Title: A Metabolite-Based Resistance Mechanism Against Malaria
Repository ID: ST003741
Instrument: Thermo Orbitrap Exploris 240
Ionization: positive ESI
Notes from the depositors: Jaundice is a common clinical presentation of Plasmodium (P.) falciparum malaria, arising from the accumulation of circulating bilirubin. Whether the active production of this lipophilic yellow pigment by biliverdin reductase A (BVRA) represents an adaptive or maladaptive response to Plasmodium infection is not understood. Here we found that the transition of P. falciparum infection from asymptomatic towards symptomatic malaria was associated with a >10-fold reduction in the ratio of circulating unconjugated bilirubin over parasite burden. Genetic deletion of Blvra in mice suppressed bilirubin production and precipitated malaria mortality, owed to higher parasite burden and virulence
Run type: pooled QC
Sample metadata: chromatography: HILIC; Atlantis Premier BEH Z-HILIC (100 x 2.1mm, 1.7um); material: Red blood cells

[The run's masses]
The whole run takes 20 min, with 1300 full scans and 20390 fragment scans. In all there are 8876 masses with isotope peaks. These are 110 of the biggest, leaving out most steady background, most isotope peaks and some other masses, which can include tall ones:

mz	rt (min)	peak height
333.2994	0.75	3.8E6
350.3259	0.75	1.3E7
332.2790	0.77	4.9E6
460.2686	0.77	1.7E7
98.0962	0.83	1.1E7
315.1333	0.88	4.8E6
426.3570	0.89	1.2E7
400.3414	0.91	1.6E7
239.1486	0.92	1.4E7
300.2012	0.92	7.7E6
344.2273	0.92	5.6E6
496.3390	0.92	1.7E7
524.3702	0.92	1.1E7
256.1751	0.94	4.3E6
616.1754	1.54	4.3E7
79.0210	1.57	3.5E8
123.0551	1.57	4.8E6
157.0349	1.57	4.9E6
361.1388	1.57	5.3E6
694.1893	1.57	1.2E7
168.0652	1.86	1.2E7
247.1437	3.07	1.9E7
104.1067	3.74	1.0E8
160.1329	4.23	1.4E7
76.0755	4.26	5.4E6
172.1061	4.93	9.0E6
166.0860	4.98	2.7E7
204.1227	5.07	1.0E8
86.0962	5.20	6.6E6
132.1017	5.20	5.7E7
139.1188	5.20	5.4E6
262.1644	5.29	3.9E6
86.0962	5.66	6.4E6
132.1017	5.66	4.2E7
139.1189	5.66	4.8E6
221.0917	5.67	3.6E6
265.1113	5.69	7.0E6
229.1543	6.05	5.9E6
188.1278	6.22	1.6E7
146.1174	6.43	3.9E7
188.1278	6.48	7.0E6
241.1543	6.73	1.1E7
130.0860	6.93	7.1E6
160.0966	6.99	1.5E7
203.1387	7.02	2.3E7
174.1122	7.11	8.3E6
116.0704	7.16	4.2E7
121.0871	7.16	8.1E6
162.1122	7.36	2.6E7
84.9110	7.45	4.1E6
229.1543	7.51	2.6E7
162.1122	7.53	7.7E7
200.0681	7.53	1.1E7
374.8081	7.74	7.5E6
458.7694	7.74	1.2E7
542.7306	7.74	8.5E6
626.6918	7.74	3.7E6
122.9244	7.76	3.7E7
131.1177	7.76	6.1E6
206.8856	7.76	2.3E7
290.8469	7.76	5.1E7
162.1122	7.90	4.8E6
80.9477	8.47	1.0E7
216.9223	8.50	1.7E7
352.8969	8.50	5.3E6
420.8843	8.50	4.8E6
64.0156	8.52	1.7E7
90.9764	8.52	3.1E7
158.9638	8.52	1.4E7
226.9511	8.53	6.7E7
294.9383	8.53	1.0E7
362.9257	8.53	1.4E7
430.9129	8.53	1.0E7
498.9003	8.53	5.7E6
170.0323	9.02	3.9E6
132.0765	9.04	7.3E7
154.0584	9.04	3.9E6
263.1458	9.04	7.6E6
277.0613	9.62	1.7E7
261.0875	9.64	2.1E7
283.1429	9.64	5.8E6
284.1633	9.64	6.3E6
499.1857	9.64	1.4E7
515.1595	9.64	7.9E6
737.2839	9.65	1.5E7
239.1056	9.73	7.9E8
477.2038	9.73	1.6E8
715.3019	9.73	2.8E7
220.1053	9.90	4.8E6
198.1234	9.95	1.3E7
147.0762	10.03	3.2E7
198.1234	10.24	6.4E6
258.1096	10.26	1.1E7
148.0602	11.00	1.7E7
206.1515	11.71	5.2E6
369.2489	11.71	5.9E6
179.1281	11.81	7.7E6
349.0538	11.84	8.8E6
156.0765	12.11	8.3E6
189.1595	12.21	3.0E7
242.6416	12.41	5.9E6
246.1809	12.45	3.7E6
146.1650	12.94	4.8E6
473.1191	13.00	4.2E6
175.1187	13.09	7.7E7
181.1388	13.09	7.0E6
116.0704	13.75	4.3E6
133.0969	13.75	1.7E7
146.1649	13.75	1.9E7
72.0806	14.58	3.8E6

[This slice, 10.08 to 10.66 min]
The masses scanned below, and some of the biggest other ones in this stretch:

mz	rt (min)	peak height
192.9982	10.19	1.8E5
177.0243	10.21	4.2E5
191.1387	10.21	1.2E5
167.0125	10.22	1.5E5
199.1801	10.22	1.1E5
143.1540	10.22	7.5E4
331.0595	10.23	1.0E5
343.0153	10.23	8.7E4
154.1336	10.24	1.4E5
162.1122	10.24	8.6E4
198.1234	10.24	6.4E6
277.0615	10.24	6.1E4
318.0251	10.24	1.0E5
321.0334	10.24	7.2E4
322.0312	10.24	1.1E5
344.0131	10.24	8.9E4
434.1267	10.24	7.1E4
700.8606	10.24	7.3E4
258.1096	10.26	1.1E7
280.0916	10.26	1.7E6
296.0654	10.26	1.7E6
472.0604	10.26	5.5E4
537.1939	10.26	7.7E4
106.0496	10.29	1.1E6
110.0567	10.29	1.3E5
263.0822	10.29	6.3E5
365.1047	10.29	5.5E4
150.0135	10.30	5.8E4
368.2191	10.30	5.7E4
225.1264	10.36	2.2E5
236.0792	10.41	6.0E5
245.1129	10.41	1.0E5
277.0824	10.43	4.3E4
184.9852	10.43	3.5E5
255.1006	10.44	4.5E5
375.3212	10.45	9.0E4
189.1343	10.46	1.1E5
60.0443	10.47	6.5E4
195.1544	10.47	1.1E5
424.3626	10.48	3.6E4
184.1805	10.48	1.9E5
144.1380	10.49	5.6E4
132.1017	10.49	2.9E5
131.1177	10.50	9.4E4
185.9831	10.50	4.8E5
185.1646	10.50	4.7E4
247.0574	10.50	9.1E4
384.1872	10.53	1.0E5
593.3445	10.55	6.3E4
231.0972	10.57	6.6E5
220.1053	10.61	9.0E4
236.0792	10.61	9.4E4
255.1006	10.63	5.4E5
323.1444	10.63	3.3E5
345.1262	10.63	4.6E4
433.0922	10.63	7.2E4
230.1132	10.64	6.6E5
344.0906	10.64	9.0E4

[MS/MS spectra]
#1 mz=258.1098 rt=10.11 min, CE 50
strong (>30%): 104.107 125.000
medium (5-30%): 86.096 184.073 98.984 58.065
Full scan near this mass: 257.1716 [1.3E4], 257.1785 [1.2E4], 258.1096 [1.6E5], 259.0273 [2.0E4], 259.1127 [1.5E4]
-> [M]+, C8H21NO6P, C[N+](C)(C)CCOP(=O)(O)OCC(O)CO, Glycero-3-phosphocholine [level 2]. Compound class: Lipids and lipid-like molecules > Glycerophospholipids.
Peak assignments:
- 86.096 C5H12N+
- 98.984 H4O4P+
- 104.107 C5H14NO+
- 125.000 C2H6O4P+
- 184.073 C5H15NO4P+ loss of C3H6O2

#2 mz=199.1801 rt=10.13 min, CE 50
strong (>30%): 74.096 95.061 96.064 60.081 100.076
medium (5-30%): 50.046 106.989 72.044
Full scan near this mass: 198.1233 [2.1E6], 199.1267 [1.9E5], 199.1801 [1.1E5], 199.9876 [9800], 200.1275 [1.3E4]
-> C11H23N2O+; most likely C11H22N2O as [M+H]+. No structure assigned. (p = 0.84) The spectrum may be mixed.
Peak assignments:
- 60.081 C3H10N+
- 72.044 C3H6NO+
- 74.096 C4H12N+
- 95.061 C5H7N2+
- 100.076 C5H10NO+ loss of C6H13N

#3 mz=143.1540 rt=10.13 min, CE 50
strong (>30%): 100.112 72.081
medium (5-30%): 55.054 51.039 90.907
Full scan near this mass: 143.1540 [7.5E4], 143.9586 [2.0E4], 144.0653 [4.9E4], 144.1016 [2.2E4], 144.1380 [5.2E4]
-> Composition C8H19N2+; not identified further. (p = 1.00).
Peak assignments:
- 55.054 C4H7+ loss of C4H12N2
- 72.081 C4H10N+ loss of C4H9N
- 100.112 C6H14N+ loss of C2H5N

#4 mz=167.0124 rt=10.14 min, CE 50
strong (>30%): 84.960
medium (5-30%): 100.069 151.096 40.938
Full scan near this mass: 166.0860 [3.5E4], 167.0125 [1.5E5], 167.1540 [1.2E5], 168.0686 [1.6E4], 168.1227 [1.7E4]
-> Reads as inorganic or metal-containing ion. (p = 0.65)

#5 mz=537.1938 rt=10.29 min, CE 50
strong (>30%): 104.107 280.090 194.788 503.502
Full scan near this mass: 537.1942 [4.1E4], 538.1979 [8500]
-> Glycero-3-phosphocholine, C[N+](C)(C)CCOP(=O)([O-])OCC(O)CO; C8H20NO6P, [2M+Na]+. No standard was run. (p = 0.90). Likely class: Glycerophospholipids. This ion alone may not settle the call.
Peak assignments:
- 104.107 C5H14NO+ choline

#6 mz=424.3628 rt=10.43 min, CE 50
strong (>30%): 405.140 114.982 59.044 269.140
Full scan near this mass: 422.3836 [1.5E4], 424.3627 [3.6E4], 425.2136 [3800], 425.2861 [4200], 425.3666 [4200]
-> Best ion formula, uncertain: C22H50NO6+. A better scan would help confirm this. Some main peaks are unassigned, so the spectrum may be mixed.

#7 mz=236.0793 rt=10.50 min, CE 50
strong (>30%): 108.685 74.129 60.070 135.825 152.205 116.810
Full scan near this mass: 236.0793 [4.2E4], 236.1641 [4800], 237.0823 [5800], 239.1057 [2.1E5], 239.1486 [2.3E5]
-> Composition C9H15KN3O2+; not identified further. This ion alone may not settle the call. Some main peaks are unassigned, so the spectrum may be mixed.

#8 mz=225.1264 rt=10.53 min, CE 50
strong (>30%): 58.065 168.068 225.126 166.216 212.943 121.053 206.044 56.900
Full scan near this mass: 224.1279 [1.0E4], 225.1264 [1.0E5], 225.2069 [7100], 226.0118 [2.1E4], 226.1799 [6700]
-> Composition C8H21N2O3S+; not identified further. A better scan would help confirm this.

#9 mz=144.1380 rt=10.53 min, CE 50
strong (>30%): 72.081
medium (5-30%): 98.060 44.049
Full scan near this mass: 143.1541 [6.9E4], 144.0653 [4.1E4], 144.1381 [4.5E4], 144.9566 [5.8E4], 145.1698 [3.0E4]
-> C8H18NO+; most likely C8H17NO as [M+H]+. No structure assigned. (p = 0.83) The spectrum may be mixed.
Peak assignments:
- 44.049 C2H6N+
- 72.081 C4H10N+ loss of C4H8O

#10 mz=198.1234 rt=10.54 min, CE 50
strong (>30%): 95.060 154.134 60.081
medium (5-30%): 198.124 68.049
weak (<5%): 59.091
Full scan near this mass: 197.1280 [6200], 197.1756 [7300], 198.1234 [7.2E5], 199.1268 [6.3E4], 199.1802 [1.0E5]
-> [M+H]+ of C9H15N3O2, probably Hercynine, C[N+](C)(C)C(Cc1cnc[nH]1)C(=O)[O-]. (p = 0.71). Likely class: Carboxylic acids and derivatives.
Peak assignments:
- 60.081 C3H10N+ protonated trimethylamine
- 68.049 C4H6N+
- 95.060 C5H7N2+
- 154.134 C8H16N3+ loss of CO2
- 198.124 C9H16N3O2+ (precursor)
Possible structures for C9H15N3O2 [M+H]+ (probability):
- Hercynine, C[N+](C)(C)C(Cc1cnc[nH]1)C(=O)[O-]: 0.71
- something else: 0.29

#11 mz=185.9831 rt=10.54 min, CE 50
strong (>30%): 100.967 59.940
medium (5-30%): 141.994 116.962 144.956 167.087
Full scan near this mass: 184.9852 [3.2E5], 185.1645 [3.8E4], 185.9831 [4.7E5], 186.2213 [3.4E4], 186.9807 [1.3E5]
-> Reads as inorganic or metal-containing ion. (p = 0.80)

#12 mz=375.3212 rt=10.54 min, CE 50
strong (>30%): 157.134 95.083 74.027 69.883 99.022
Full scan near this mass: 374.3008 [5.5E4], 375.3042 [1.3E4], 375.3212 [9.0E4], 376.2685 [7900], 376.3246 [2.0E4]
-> Best ion formula, uncertain: C20H43N2O4+. A better scan would help confirm this.

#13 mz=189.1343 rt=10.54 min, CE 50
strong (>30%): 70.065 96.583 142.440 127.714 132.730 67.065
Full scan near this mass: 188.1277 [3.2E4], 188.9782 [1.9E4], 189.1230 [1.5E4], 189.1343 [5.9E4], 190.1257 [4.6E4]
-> Composition C7H17N4O2+; not identified further. A better scan would help confirm this. Some main peaks are unassigned, so the spectrum may be mixed.

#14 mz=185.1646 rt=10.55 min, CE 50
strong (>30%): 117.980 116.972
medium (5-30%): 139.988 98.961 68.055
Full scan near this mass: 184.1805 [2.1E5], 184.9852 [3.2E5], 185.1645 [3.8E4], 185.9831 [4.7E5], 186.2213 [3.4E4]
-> Reads as inorganic or metal-containing ion. (p = 0.80) The spectrum may be mixed.

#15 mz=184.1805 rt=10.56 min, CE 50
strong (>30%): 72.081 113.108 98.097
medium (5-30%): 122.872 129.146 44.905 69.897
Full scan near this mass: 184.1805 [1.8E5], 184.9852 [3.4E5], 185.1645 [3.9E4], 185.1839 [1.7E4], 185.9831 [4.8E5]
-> C10H22N3+; most likely C10H21N3 as [M+H]+. No structure assigned. (p = 0.86).
Peak assignments:
- 72.081 C4H10N+
- 98.097 C6H12N+ loss of C4H10N2
- 113.108 C6H13N2+ loss of C4H9N
Possible structures for C10H21N3 [M+H]+ (probability):
- N'-(3,4,5,6-tetrahydro-2H-azepin-7-yl)butane-1,4-diamine, NCCCCNC1=NCCCCC1: 0.17
- something else: 0.83

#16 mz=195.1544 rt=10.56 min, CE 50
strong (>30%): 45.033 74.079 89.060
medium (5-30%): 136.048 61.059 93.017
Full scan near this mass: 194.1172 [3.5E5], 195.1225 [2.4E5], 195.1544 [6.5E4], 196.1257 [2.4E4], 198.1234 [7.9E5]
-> No confident match or formula. The spectrum may be mixed.

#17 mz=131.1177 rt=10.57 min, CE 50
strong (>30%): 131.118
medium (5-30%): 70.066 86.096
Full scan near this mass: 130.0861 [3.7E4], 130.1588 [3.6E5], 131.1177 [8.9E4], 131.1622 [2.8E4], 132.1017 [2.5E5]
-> Composition C6H15N2O+; not identified further. A better scan would help confirm this. (p = 0.97).
Peak assignments:
- 70.066 C4H8N+ loss of C2H7NO
- 86.096 C5H12N+ loss of CH3NO
- 131.118 C6H15N2O+ (precursor)
Possible structures for C6H14N2O [M+H]+ (probability):
- 1-Piperazineethanol, OCCN1CCNCC1: 0.07
- 2-(3-aminobutan-2-ylideneamino)ethanol, CC(=NCCO)C(C)N: 0.04
- something else: 0.89

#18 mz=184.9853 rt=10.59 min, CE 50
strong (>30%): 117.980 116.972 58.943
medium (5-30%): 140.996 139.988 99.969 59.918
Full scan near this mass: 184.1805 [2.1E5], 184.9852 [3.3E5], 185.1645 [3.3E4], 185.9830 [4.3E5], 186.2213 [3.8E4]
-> Reads as inorganic or metal-containing ion. (p = 0.80)

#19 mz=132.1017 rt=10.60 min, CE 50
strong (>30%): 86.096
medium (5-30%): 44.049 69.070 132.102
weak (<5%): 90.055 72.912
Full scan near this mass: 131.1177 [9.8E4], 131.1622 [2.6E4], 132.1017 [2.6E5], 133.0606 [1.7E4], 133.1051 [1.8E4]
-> Likely Leucine, CC(C)CC(N)C(=O)O or a close isomer (C6H13NO2, [M+H]+). (p = 0.82). Likely class: Carboxylic acids and derivatives.
Peak assignments:
- 44.049 C2H6N+ loss of C4H8O2
- 69.070 C5H9+ loss of CH5NO2
- 86.096 C5H12N+ loss of CH2O2
- 132.102 C6H14NO2+ (precursor)

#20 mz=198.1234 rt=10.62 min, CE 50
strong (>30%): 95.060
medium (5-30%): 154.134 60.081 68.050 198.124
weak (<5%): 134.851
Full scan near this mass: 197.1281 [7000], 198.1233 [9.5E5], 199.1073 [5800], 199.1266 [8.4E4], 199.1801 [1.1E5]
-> [M+H]+ of C9H15N3O2, probably Hercynine, C[N+](C)(C)C(Cc1cnc[nH]1)C(=O)[O-]. (p = 0.71). Likely class: Carboxylic acids and derivatives.
Peak assignments:
- 60.081 C3H10N+ protonated trimethylamine
- 68.050 C4H6N+
- 95.060 C5H7N2+
- 154.134 C8H16N3+ loss of CO2
- 198.124 C9H16N3O2+ (precursor)
Possible structures for C9H15N3O2 [M+H]+ (probability):
- Hercynine, C[N+](C)(C)C(Cc1cnc[nH]1)C(=O)[O-]: 0.71
- something else: 0.29

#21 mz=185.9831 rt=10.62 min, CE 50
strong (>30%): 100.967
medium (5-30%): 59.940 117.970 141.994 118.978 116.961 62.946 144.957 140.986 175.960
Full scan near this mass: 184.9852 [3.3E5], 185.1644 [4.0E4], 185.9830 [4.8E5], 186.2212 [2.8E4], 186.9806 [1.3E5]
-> Reads as inorganic or metal-containing ion. (p = 0.80)

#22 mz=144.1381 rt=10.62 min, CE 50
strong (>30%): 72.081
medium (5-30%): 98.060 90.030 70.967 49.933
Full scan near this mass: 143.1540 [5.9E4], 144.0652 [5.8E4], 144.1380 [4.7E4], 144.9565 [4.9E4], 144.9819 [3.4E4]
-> C8H18NO+; most likely C8H17NO as [M+H]+. No structure assigned. (p = 0.87) The spectrum may be mixed.
Peak assignments:
- 72.081 C4H10N+ loss of C4H8O

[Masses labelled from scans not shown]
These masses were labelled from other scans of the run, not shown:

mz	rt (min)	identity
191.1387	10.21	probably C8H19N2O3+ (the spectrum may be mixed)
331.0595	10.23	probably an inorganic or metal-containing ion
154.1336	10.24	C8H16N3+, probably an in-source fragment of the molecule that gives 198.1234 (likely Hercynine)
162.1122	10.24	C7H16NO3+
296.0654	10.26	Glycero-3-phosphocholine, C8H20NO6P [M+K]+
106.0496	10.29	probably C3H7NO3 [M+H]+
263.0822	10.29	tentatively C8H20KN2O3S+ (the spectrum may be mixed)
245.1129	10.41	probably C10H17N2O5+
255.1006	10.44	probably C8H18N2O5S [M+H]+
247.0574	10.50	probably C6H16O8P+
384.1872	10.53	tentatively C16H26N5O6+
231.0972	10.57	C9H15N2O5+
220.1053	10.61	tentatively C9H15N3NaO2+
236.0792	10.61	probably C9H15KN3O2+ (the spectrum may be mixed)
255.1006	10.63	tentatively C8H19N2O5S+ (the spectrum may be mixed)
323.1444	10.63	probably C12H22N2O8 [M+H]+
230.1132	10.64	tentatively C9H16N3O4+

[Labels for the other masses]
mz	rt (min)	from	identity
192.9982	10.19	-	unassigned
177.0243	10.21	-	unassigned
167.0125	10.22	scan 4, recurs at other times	probably an inorganic or metal-containing ion (perhaps background, or a peak's tail)
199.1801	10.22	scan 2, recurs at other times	probably C11H22N2O [M+H]+ (the spectrum may be mixed) (perhaps background, or a peak's tail)
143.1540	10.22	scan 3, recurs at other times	C8H19N2+ (perhaps background, or a peak's tail)
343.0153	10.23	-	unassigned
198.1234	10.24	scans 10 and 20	likely Hercynine, C9H15N3O2 [M+H]+
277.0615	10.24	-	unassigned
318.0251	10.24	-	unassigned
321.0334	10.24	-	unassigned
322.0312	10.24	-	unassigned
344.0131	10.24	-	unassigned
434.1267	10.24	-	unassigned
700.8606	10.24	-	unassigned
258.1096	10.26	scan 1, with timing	putatively Glycero-3-phosphocholine, C8H21NO6P [M]+, though it may just be [M+H]+ of the molecule that gives 296.0654 (Glycero-3-phosphocholine)
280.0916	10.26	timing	probably [M+Na]+ of the molecule that gives 296.0654 (Glycero-3-phosphocholine)
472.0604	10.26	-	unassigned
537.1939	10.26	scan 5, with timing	probably [2M+Na]+ of the molecule that gives 296.0654 (Glycero-3-phosphocholine)
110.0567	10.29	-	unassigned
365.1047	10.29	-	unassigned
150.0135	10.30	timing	probably [M+2Na-H]+ of the molecule that gives 106.0496 (C3H7NO3)
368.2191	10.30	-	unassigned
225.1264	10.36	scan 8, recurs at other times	probably C8H21N2O3S+ (perhaps background, or a peak's tail)
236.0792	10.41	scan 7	probably C9H15KN3O2+ (the spectrum may be mixed)
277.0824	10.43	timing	probably [M+Na]+ of the molecule that gives 255.1006 (C8H18N2O5S)
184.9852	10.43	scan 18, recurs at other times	probably an inorganic or metal-containing ion (perhaps background, or a peak's tail)
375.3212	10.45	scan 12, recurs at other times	tentatively C20H43N2O4+ (perhaps background, or a peak's tail)
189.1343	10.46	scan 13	probably C7H17N4O2+ (the spectrum may be mixed)
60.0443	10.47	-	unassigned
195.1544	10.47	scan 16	unassigned
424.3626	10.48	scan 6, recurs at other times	tentatively C22H50NO6+ (the spectrum may be mixed) (perhaps background, or a peak's tail)
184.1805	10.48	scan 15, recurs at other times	probably C10H21N3 [M+H]+ (perhaps background, or a peak's tail)
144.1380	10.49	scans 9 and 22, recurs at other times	probably C8H17NO [M+H]+ (the spectrum may be mixed) (perhaps background, or a peak's tail)
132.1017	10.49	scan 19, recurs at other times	likely Leucine or an isomer, C6H13NO2 [M+H]+ (perhaps background, or a peak's tail)
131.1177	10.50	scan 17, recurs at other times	probably C6H15N2O+ (perhaps background, or a peak's tail)
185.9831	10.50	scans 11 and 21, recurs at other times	probably an inorganic or metal-containing ion (perhaps background, or a peak's tail)
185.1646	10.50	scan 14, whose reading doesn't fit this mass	unassigned
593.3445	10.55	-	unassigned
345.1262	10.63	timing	probably [M+Na]+ of the molecule that gives 323.1444 (C12H22N2O8)
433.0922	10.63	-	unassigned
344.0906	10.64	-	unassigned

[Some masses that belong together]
- At 10.24 min, 2 masses probably come from one molecule, likely Hercynine (C9H15N3O2): 198.1234 [M+H]+ and 154.1336 fragment.
- At 10.26 min, 3 masses probably come from one molecule, Glycero-3-phosphocholine (C8H20NO6P): 296.0654 [M+K]+, 280.0916 [M+Na]+ and 537.1939 [2M+Na]+.
- At 10.29 min, 2 masses probably come from one molecule, C3H7NO3: 106.0496 [M+H]+ and 150.0135 [M+2Na-H]+.
- At 10.44 min, 2 masses probably come from one molecule, C8H18N2O5S: 255.1006 [M+H]+ and 277.0824 [M+Na]+.
- At 10.63 min, 2 masses probably come from one molecule, C12H22N2O8: 323.1444 [M+H]+ and 345.1262 [M+Na]+.